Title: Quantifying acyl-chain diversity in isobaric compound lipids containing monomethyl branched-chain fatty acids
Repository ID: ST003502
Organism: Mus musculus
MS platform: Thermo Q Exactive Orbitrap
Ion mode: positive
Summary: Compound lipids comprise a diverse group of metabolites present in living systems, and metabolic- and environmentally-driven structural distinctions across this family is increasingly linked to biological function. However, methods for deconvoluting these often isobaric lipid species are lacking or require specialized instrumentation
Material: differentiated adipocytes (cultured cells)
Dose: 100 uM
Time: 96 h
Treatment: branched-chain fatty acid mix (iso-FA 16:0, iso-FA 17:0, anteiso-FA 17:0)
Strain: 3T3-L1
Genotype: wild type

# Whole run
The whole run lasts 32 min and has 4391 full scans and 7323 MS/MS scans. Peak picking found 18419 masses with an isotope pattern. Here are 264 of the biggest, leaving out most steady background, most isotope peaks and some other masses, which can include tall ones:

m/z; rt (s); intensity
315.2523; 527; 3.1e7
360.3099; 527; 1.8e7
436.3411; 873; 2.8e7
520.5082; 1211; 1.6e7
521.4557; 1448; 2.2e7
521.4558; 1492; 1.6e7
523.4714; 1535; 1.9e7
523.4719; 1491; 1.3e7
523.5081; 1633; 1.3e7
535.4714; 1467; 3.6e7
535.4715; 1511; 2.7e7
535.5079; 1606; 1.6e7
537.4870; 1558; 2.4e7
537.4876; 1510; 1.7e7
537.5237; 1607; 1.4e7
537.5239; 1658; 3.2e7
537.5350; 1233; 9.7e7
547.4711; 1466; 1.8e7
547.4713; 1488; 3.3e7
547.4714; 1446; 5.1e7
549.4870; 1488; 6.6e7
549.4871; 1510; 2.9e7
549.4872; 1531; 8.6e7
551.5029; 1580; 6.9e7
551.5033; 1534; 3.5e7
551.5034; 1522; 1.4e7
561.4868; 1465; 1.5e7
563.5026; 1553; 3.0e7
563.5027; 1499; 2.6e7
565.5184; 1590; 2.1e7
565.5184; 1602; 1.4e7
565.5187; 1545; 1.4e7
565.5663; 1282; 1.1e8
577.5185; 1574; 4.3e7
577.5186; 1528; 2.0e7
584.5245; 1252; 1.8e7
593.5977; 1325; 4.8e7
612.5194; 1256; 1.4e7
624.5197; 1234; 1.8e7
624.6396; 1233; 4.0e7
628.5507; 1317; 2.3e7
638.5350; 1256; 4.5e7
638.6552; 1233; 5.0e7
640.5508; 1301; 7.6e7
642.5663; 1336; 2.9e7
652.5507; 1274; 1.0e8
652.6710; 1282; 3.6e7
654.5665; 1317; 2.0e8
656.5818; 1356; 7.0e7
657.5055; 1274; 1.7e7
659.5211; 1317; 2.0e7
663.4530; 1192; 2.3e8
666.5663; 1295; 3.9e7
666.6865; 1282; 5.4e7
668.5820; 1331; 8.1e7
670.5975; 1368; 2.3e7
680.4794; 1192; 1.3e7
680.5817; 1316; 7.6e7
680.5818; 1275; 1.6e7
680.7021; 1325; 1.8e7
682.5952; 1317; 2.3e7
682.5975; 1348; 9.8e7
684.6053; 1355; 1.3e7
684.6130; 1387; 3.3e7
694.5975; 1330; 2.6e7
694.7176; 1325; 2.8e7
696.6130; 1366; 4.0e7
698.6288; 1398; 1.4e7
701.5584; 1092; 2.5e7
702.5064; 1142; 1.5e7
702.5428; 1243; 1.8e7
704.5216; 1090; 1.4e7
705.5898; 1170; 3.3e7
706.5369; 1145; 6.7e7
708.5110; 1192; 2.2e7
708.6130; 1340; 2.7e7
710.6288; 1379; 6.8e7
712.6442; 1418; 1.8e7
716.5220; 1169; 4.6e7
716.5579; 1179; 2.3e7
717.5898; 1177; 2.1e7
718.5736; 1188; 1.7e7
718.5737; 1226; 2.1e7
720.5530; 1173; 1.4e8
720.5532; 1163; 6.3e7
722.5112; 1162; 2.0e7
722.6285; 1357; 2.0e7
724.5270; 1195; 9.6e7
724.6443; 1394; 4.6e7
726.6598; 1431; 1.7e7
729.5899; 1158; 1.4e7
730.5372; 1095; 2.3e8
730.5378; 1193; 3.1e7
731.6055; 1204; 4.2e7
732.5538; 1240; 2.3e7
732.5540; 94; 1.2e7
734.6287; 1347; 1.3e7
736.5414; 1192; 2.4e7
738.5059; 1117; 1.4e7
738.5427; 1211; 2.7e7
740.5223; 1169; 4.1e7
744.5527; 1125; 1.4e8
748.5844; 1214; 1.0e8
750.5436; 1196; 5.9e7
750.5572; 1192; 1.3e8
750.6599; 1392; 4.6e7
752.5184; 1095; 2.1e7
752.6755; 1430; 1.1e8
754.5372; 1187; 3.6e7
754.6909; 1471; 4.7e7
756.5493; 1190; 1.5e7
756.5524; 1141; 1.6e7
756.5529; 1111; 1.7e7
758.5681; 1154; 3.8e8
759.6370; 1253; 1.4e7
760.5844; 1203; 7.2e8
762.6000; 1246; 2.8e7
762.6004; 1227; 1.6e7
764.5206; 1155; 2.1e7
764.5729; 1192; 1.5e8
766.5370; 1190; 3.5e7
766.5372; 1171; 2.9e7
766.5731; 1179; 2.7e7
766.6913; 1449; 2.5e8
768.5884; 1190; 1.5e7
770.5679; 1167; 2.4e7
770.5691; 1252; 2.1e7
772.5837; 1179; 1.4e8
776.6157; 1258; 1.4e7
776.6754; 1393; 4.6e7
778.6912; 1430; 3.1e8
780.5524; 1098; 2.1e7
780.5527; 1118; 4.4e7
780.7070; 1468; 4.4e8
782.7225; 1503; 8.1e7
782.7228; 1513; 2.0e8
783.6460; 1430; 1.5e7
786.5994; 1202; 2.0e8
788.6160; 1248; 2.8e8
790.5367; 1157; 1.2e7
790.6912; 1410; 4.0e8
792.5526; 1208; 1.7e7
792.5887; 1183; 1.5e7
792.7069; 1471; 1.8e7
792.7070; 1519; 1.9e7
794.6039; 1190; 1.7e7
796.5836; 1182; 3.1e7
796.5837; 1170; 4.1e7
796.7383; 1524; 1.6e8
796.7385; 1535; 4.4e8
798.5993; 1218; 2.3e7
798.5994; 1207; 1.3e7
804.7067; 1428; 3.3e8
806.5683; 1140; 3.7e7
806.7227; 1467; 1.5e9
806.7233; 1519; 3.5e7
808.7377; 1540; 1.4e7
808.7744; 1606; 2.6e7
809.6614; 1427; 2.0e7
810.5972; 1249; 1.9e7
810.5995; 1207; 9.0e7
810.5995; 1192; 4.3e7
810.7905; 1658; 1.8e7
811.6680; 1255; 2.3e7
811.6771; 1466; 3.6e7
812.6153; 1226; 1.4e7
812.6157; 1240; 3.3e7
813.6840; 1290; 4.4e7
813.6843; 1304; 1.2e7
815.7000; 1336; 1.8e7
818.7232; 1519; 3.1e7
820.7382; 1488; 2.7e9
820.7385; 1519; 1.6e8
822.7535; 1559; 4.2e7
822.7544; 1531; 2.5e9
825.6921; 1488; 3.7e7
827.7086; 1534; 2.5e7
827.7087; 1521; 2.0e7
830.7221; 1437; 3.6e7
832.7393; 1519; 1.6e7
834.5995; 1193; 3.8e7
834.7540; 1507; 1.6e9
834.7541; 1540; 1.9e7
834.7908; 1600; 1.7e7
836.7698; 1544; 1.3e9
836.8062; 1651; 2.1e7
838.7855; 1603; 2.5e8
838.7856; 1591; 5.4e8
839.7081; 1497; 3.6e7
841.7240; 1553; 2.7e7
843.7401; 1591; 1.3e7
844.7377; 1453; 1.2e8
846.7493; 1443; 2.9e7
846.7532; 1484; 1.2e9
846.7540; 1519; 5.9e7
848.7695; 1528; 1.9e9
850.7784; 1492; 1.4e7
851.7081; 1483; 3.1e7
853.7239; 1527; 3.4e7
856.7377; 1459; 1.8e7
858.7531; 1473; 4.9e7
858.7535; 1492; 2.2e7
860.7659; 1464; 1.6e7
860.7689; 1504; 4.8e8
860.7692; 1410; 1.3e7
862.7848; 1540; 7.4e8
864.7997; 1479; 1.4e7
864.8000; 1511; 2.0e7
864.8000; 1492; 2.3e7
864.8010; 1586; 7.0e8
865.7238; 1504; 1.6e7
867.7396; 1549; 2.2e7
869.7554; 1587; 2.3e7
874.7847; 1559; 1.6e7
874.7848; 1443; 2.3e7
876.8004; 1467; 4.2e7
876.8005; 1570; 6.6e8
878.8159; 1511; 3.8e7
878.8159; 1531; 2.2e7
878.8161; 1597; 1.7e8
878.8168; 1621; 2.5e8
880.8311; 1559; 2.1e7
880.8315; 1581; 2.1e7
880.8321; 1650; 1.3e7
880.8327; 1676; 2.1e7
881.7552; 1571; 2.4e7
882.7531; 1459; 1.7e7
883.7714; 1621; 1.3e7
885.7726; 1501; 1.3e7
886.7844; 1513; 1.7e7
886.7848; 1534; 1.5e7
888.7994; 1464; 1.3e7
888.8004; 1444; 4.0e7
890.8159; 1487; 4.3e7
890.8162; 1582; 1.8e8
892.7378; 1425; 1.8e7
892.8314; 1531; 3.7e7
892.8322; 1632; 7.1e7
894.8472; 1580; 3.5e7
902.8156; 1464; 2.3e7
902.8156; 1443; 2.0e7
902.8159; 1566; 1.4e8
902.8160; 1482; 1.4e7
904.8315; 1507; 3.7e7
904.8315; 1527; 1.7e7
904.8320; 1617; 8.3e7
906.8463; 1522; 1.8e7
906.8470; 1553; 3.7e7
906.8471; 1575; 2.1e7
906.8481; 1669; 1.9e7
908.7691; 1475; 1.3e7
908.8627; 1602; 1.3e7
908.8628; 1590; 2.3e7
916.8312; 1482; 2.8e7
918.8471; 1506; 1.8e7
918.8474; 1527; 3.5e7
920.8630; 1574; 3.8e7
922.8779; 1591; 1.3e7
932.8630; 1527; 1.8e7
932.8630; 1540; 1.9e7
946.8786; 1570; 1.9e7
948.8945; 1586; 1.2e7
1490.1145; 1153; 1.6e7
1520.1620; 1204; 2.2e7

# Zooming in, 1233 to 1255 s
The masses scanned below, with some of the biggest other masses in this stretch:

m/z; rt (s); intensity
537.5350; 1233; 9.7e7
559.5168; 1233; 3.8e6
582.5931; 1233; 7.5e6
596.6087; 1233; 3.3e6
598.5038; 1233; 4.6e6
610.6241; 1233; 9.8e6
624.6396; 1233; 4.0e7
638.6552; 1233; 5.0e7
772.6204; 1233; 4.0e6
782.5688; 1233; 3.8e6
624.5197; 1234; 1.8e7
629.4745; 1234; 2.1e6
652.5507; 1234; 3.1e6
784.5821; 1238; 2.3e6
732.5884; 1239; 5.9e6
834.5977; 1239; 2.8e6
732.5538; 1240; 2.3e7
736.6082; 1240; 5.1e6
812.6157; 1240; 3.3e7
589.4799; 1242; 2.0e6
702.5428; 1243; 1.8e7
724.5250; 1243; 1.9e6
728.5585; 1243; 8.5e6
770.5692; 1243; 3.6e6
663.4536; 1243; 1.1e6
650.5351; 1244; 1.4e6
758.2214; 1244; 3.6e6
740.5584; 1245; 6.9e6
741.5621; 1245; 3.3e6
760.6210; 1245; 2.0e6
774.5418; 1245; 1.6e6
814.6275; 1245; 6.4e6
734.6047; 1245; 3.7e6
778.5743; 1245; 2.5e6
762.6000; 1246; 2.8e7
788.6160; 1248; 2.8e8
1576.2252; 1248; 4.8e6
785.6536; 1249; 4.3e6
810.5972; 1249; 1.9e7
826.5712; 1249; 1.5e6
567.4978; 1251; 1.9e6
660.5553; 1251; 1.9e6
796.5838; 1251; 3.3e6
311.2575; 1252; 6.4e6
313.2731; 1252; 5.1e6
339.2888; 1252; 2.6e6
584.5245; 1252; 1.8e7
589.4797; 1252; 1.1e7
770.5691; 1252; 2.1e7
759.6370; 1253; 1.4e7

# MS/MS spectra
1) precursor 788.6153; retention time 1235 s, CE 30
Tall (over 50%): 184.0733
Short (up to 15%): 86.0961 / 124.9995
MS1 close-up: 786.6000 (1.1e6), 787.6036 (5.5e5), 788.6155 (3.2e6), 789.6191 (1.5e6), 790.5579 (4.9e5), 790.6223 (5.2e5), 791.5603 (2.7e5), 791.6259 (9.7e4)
[M+H]+ of PC 36:1, C44H86NO8P (rule-based lipid annotation).
Peaks:
- 86.0961: C5H12N+
- 184.0733: C5H15NO4P+

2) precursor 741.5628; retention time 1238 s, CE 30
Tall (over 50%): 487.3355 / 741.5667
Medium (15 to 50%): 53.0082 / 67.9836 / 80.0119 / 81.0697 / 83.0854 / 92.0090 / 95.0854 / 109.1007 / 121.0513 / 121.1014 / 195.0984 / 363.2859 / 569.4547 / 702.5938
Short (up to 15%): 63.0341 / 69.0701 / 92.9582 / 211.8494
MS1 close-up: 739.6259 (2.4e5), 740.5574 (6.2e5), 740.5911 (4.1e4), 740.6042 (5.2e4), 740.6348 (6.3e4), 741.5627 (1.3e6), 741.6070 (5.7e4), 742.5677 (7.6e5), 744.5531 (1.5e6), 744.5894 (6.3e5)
Small ions: 121.1014 C9H13+, 109.1007 C8H13+, 95.0854 C7H11+, 83.0854 C6H11+, 81.0697 C6H9+, 69.0701 C5H9+.

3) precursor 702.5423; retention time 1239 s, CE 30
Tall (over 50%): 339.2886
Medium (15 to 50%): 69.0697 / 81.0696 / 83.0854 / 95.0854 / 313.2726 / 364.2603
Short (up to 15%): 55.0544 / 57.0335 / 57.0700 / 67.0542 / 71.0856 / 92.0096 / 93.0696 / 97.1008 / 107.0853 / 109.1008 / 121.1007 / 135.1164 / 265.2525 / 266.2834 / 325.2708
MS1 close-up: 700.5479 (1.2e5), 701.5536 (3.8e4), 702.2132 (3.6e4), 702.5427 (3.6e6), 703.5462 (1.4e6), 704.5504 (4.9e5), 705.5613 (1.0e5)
Ion formula C39H77NO7P+; adduct and structure open. Likely class: Glycerophospholipids.
Peaks:
- 55.0544: C4H7+
- 57.0335: C3H5O+
- 57.0700: C4H9+
- 67.0542: C5H7+
- 69.0697: C5H9+
- 71.0856: C5H11+
- 81.0696: C6H9+
- 83.0854: C6H11+
- 93.0696: C7H9+
- 95.0854: C7H11+
- 97.1008: C7H13+
- 107.0853: C8H11+
- 109.1008: C8H13+
- 121.1007: C9H13+
- 135.1164: C10H15+
- 265.2525: C18H33O+
- 266.2834: C18H36N+
- 313.2726: C19H37O3+
- 339.2886: C21H39O3+
- 364.2603: C18H39NO4P+

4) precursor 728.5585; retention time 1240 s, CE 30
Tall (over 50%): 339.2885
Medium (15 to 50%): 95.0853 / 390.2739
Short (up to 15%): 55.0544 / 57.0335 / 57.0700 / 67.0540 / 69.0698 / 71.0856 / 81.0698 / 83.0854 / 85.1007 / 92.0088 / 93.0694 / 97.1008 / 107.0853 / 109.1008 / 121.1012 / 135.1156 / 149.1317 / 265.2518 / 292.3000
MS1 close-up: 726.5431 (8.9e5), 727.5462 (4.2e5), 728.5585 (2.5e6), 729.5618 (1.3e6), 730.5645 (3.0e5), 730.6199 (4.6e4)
Ion formula C41H79NO7P+; adduct and structure open. Likely class: Glycerophospholipids.
Peaks:
- 55.0544: C4H7+
- 57.0335: C3H5O+
- 57.0700: C4H9+
- 67.0540: C5H7+
- 69.0698: C5H9+
- 71.0856: C5H11+
- 81.0698: C6H9+
- 83.0854: C6H11+
- 85.1007: C6H13+
- 93.0694: C7H9+
- 95.0853: C7H11+
- 97.1008: C7H13+
- 107.0853: C8H11+
- 109.1008: C8H13+
- 121.1012: C9H13+
- 135.1156: C10H15+
- 149.1317: C11H17+
- 265.2518: C18H33O+
- 292.3000: C20H38N+
- 339.2885: C21H39O3+

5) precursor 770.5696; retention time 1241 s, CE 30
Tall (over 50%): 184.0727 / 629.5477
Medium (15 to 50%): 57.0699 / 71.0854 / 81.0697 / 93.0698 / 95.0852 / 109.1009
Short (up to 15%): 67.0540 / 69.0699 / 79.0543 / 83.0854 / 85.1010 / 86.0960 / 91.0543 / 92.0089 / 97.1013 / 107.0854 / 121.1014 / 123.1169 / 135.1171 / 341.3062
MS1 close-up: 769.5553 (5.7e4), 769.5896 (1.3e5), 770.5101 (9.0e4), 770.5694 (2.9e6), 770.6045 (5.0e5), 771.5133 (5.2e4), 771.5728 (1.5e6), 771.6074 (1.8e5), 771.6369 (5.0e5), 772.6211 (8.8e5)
Ion formula C43H81NO8P+; adduct and structure open. Likely class: Glycerophospholipids.
Peaks:
- 57.0699: C4H9+
- 67.0540: C5H7+
- 69.0699: C5H9+
- 71.0854: C5H11+
- 79.0543: C6H7+
- 81.0697: C6H9+
- 83.0854: C6H11+
- 85.1010: C6H13+
- 86.0960: C5H12N+
- 91.0543: C7H7+
- 93.0698: C7H9+
- 95.0852: C7H11+
- 97.1013: C7H13+
- 107.0854: C8H11+
- 109.1009: C8H13+
- 121.1014: C9H13+
- 123.1169: C9H15+
- 135.1171: C10H15+
- 184.0727: C5H15NO4P+
- 341.3062: C24H39N+•
- 629.5477: C41H73O4+

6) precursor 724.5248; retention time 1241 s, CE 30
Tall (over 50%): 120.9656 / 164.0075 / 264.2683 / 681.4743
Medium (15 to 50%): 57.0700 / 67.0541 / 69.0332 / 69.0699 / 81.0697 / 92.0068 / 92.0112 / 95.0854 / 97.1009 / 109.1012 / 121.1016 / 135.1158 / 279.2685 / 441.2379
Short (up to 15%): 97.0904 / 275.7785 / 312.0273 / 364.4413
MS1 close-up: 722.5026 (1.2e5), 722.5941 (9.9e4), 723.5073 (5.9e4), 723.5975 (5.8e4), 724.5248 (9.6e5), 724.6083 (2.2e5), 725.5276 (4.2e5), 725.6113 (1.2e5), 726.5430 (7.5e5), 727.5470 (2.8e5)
Ion C39H76NNaO7P+, likely [M+Na]+ of C39H76NO7P; structure open. Likely class: Glycerophospholipids.
Peaks:
- 57.0700: C4H9+
- 67.0541: C5H7+
- 69.0332: C4H5O+
- 69.0699: C5H9+
- 81.0697: C6H9+
- 92.0112: C3H3NNaO+
- 95.0854: C7H11+
- 97.1009: C7H13+
- 109.1012: C8H13+
- 121.1016: C9H13+
- 135.1158: C10H15+
- 164.0075: C2H8NNaO4P+
- 264.2683: C18H34N+
- 279.2685: C19H35O+
- 441.2379: C21H39NaO6P+

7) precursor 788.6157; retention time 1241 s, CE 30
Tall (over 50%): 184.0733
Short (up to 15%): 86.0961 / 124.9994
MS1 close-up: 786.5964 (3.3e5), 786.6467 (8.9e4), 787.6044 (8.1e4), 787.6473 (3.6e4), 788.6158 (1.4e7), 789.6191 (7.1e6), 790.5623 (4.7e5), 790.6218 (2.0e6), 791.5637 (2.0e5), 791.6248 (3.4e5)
[M+H]+ of PC 36:1, C44H86NO8P.
Peaks:
- 86.0961: C5H12N+
- 184.0733: C5H15NO4P+

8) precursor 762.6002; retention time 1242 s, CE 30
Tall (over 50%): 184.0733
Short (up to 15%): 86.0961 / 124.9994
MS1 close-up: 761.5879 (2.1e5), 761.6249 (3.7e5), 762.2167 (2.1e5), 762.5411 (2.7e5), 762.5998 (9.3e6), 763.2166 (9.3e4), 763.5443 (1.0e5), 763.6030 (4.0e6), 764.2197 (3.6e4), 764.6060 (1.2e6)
[M+H]+ of PC 34:0, C42H84NO8P.
Peaks:
- 86.0961: C5H12N+
- 184.0733: C5H15NO4P+

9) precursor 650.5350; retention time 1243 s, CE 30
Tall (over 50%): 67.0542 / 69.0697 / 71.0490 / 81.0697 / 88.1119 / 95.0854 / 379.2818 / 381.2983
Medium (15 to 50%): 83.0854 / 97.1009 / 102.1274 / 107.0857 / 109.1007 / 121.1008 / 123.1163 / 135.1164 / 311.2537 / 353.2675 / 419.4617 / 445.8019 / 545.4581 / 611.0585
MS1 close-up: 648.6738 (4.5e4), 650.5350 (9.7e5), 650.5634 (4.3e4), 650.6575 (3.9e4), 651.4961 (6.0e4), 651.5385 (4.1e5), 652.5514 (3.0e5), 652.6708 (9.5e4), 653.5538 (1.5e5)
Ion formula C39H72NO6+; adduct and structure open. Likely class: Glycerolipids.
Peaks:
- 67.0542: C5H7+
- 69.0697: C5H9+
- 71.0490: C4H7O+
- 81.0697: C6H9+
- 83.0854: C6H11+
- 95.0854: C7H11+
- 97.1009: C7H13+
- 107.0857: C8H11+
- 109.1007: C8H13+
- 121.1008: C9H13+
- 123.1163: C9H15+
- 135.1164: C10H15+
- 353.2675: C21H37O4+
- 381.2983: C23H41O4+
- 545.4581: C38H59NO+•

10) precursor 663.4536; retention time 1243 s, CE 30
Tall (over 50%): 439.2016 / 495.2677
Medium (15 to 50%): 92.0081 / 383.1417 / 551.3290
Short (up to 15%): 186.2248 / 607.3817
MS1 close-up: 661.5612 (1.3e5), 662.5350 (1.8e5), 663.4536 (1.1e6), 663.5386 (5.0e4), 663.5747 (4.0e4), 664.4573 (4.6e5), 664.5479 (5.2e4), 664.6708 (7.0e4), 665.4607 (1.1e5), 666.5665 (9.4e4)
Putatively Tris(2,4-di-tert-butylphenyl)phosphate (C42H63O4P, [M+H]+): O=P(Oc1ccc(C(C)(C)C)cc1C(C)(C)C)(Oc1ccc(C(C)(C)C)cc1C(C)(C)C)Oc1ccc(C(C)(C)C)cc1C(C)(C)C Isomers are not excluded. (Organic phosphoric acids and derivatives).
Peaks:
- 439.2016: C26H32O4P+
- 551.3290: C34H48O4P+

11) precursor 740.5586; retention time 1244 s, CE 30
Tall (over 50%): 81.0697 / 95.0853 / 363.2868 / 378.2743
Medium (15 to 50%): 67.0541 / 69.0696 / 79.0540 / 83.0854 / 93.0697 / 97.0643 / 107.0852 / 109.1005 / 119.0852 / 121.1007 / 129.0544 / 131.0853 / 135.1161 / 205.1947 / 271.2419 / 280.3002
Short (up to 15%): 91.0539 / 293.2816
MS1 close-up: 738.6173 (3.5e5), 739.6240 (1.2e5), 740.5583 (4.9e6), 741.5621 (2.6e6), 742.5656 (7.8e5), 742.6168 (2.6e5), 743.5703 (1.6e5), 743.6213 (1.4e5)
Ion formula C42H79NO7P+; adduct and structure open. Likely class: Glycerophospholipids.
Peaks:
- 67.0541: C5H7+
- 69.0696: C5H9+
- 79.0540: C6H7+
- 81.0697: C6H9+
- 83.0854: C6H11+
- 91.0539: C7H7+
- 93.0697: C7H9+
- 95.0853: C7H11+
- 97.0643: C6H9O+
- 107.0852: C8H11+
- 109.1005: C8H13+
- 119.0852: C9H11+
- 121.1007: C9H13+
- 129.0544: C6H9O3+
- 131.0853: C10H11+
- 135.1161: C10H15+
- 205.1947: C15H25+
- 271.2419: C20H31+
- 280.3002: C19H38N+
- 378.2743: C23H38O4+•

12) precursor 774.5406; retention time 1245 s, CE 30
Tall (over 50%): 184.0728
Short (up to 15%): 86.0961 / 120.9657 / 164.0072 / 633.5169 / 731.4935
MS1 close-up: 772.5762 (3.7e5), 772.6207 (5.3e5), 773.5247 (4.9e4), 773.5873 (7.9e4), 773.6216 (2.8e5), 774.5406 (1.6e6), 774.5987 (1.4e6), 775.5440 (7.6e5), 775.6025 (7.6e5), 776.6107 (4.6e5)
Tentative composition C43H78NNaO7P+. Another ion of the same compound would help confirm this.
Peaks:
- 86.0961: C5H12N+
- 164.0072: C2H8NNaO4P+

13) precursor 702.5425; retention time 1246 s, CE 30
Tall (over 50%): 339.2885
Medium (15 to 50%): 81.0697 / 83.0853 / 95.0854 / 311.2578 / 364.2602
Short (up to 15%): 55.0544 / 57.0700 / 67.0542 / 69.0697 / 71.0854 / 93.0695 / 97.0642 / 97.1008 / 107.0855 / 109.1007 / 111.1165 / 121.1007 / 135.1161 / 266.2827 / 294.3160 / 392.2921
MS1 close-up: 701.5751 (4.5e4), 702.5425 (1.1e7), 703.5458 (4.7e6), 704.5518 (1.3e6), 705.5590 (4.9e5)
Elutes with scan 6, and together they fit one molecule, C39H76NO7P, as [M+Na]+ there and [M+H]+ here. The ion is then C39H77NO7P+.
Peaks:
- 55.0544: C4H7+
- 57.0700: C4H9+
- 67.0542: C5H7+
- 69.0697: C5H9+
- 71.0854: C5H11+
- 81.0697: C6H9+
- 83.0853: C6H11+
- 93.0695: C7H9+
- 95.0854: C7H11+
- 97.0642: C6H9O+
- 97.1008: C7H13+
- 107.0855: C8H11+
- 109.1007: C8H13+
- 111.1165: C8H15+
- 121.1007: C9H13+
- 135.1161: C10H15+
- 266.2827: C18H36N+
- 311.2578: C19H35O3+
- 339.2885: C21H39O3+
- 364.2602: C18H39NO4P+
- 392.2921: C20H43NO4P+

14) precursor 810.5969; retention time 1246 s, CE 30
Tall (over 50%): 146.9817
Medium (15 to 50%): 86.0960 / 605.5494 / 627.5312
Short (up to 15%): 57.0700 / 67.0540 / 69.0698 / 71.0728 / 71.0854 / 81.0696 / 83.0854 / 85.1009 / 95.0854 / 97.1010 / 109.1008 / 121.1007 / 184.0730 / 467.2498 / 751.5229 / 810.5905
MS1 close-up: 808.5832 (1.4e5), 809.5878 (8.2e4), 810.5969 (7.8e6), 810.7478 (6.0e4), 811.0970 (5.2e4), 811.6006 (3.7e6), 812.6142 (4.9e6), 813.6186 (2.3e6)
Appears at about the same time as scan 1, and the two masses fit one molecule, C44H86NO8P, as [M+H]+ there and [M+Na]+ here. [M+Na]+ of PC 36:1, C44H86NO8P. Another ion of the same compound would help confirm this.
Peaks:
- 57.0700: C4H9+
- 71.0854: C5H11+
- 81.0696: C6H9+
- 83.0854: C6H11+
- 86.0960: C5H12N+
- 95.0854: C7H11+
- 97.1010: C7H13+
- 146.9817: C2H5NaO4P+
- 605.5494: C39H73O4+
- 751.5229: C41H77NaO8P+ (C3H9N lost)
- 810.5905: C44H86NNaO8P+ (precursor)

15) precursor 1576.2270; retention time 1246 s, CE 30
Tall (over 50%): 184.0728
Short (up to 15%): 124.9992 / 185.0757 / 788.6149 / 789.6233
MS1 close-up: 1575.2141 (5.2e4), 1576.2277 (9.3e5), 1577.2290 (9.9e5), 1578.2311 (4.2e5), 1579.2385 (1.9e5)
Elutes with scan 1, and the two masses fit one molecule, C44H86NO8P, as [M+H]+ there and [2M+H]+ here. Likely the lipid PC 36:1 (C44H86NO8P, [2M+H]+). Another ion of the same compound would help confirm this.
Peaks:
- 184.0728: C5H15NO4P+

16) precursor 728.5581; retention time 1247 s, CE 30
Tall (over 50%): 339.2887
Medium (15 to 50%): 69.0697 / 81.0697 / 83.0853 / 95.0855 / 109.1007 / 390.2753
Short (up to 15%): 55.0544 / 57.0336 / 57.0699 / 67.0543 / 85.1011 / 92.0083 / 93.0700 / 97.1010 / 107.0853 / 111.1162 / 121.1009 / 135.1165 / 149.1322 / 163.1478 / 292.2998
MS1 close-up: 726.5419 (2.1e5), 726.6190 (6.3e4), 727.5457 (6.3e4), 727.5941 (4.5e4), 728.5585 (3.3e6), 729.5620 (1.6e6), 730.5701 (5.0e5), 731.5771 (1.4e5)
Ion formula C41H79NO7P+; adduct and structure open. Likely class: Glycerophospholipids.
Peaks:
- 57.0336: C3H5O+
- 57.0699: C4H9+
- 67.0543: C5H7+
- 69.0697: C5H9+
- 81.0697: C6H9+
- 83.0853: C6H11+
- 85.1011: C6H13+
- 93.0700: C7H9+
- 95.0855: C7H11+
- 97.1010: C7H13+
- 107.0853: C8H11+
- 109.1007: C8H13+
- 111.1162: C8H15+
- 121.1009: C9H13+
- 135.1165: C10H15+
- 149.1322: C11H17+
- 163.1478: C12H19+
- 292.2998: C20H38N+
- 339.2887: C21H39O3+
- 390.2753: C20H41NO4P+

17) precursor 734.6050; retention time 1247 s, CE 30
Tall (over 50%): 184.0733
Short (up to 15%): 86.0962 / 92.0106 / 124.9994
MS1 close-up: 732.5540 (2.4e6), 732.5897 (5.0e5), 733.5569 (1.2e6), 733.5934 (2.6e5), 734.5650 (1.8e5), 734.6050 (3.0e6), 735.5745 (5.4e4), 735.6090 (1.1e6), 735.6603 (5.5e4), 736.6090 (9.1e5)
Level 3: PC O-33:0 | C41H84NO7P | [M+H]+.
Peaks:
- 86.0962: C5H12N+
- 184.0733: C5H15NO4P+

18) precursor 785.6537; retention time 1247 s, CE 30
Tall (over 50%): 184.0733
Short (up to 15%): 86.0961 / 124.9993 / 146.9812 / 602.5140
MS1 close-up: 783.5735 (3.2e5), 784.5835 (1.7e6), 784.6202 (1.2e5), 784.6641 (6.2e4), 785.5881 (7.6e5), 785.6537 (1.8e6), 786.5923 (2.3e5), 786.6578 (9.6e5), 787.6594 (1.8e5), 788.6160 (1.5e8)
[M+H]+ of SM 40:2;O2, C45H89N2O6P.
Peaks:
- 86.0961: C5H12N+
- 184.0733: C5H15NO4P+

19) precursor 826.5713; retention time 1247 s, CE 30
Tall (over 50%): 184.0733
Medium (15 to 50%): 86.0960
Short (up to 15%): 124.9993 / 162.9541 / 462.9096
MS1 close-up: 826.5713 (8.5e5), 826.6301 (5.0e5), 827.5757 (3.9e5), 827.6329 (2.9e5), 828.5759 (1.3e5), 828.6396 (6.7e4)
This mass peaks at the same time as that of scan 1, and the two masses fit one molecule, C44H86NO8P, as [M+H]+ there and [M+K]+ here. Likely the lipid PC 36:1 (C44H86NO8P, [M+K]+). Another ion of the same compound would help confirm this.
Peaks:
- 86.0960: C5H12N+

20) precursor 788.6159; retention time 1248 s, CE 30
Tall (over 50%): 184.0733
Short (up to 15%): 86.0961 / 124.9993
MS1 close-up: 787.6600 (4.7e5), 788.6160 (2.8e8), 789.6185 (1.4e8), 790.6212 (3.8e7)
[M+H]+ of PC 36:1, C44H86NO8P.
Peaks:
- 86.0961: C5H12N+
- 184.0733: C5H15NO4P+

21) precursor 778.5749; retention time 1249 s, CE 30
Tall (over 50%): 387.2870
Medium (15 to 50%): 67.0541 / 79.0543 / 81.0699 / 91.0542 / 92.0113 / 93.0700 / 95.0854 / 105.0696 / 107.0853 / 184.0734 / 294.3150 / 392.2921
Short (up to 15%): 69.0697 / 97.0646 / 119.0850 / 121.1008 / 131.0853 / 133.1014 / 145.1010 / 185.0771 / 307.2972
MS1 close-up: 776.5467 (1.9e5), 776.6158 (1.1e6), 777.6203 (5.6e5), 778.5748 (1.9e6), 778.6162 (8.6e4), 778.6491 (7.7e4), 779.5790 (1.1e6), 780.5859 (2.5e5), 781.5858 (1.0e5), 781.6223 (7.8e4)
Ion formula C45H81NO7P+; adduct and structure open.
Peaks:
- 67.0541: C5H7+
- 69.0697: C5H9+
- 79.0543: C6H7+
- 81.0699: C6H9+
- 91.0542: C7H7+
- 93.0700: C7H9+
- 95.0854: C7H11+
- 97.0646: C6H9O+
- 105.0696: C8H9+
- 107.0853: C8H11+
- 119.0850: C9H11+
- 121.1008: C9H13+
- 131.0853: C10H11+
- 133.1014: C10H13+
- 145.1010: C11H13+
- 184.0734: C5H15NO4P+
- 294.3150: C20H40N+
- 387.2870: C25H39O3+
- 392.2921: C20H43NO4P+

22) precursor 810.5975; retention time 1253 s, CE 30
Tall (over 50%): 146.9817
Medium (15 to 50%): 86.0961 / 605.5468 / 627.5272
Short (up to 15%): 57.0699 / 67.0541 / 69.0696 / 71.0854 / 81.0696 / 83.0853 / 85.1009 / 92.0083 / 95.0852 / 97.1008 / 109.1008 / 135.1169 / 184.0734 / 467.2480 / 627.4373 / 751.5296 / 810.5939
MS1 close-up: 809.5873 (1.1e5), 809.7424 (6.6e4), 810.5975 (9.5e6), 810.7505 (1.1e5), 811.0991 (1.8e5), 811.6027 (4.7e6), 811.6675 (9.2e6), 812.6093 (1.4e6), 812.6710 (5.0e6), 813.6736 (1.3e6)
This mass peaks at the same time as that of scan 1, and the two masses fit one molecule, C44H86NO8P, as [M+H]+ there and [M+Na]+ here. [M+Na]+ of PC 36:1, C44H86NO8P. Another ion of the same compound would help confirm this.
Peaks:
- 71.0854: C5H11+
- 81.0696: C6H9+
- 83.0853: C6H11+
- 86.0961: C5H12N+
- 95.0852: C7H11+
- 109.1008: C8H13+
- 146.9817: C2H5NaO4P+
- 810.5939: C44H86NNaO8P+ (precursor)

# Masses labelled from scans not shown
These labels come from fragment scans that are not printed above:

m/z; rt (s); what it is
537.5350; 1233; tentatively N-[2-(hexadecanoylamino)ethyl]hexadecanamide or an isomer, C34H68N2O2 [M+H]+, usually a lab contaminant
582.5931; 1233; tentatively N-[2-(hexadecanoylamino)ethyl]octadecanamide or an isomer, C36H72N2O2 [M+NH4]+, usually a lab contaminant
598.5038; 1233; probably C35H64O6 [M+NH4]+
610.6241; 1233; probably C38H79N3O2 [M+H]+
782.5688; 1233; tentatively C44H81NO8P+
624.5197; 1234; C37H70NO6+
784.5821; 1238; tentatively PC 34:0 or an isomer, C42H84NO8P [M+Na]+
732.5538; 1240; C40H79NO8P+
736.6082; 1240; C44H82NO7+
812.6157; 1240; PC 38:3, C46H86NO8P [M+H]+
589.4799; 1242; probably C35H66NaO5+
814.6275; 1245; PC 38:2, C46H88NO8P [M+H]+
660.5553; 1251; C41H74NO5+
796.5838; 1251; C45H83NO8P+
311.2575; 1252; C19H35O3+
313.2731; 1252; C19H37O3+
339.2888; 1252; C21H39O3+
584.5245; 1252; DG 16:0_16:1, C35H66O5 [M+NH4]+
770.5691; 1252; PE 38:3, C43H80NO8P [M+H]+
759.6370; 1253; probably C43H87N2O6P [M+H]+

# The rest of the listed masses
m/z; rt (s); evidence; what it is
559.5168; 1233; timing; probably [M+Na]+ of the molecule that gives 537.5350 (tentatively N-[2-(hexadecanoylamino)ethyl]hexadecanamide or an isomer), usually a lab contaminant
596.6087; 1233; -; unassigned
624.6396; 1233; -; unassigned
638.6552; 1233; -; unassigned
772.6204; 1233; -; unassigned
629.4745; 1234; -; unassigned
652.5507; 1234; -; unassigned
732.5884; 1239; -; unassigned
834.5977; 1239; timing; probably [M+Na]+ of the molecule that gives 812.6157 (PC 38:3)
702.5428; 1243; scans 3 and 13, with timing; probably [M+H]+ of the molecule that gives 724.5250 (C39H76NO7P)
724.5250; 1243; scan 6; probably C39H76NO7P [M+Na]+
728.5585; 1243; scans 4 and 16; C41H79NO7P+
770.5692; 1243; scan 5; C43H81NO8P+
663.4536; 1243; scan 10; putatively Tris(2,4-di-tert-butylphenyl)phosphate, C42H63O4P [M+H]+, usually a lab contaminant
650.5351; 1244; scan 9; C39H72NO6+
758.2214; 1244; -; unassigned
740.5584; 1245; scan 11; C42H79NO7P+
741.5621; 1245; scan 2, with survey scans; probably an isotope peak of 740.5584
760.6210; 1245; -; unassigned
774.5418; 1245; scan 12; tentatively C43H78NNaO7P+
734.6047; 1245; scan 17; PC O-33:0, C41H84NO7P [M+H]+
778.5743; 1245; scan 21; C45H81NO7P+
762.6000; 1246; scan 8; PC 34:0, C42H84NO8P [M+H]+
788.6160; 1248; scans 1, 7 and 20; PC 36:1, C44H86NO8P [M+H]+
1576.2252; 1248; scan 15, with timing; probably [2M+H]+ of the molecule that gives 788.6160 (PC 36:1)
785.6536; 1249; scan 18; SM 40:2;O2, C45H89N2O6P [M+H]+
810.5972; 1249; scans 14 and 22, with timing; probably [M+Na]+ of the molecule that gives 788.6160 (PC 36:1)
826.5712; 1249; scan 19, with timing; probably [M+K]+ of the molecule that gives 788.6160 (PC 36:1)
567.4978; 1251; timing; probably [M+H]+ of the molecule that gives 584.5245 (DG 16:0_16:1)
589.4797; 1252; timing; probably [M+Na]+ of the molecule that gives 584.5245 (DG 16:0_16:1)

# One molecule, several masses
- At 1233 s, 2 masses probably come from one molecule, tentatively N-[2-(hexadecanoylamino)ethyl]hexadecanamide or an isomer (C34H68N2O2), usually a lab contaminant: 537.5350 [M+H]+ and 559.5168 [M+Na]+.
- At 1240 s, 2 masses probably come from one molecule, PC 38:3 (C46H86NO8P): 812.6157 [M+H]+ and 834.5977 [M+Na]+.
- At 1243 s, 2 masses probably come from one molecule, C39H76NO7P: 724.5250 [M+Na]+ and 702.5428 [M+H]+.
- At 1248 s, 4 masses probably come from one molecule, PC 36:1 (C44H86NO8P): 788.6160 [M+H]+, 810.5972 [M+Na]+, 826.5712 [M+K]+ and 1576.2252 [2M+H]+.
- At 1252 s, 3 masses probably come from one molecule, DG 16:0_16:1 (C35H66O5): 584.5245 [M+NH4]+, 567.4978 [M+H]+ and 589.4797 [M+Na]+.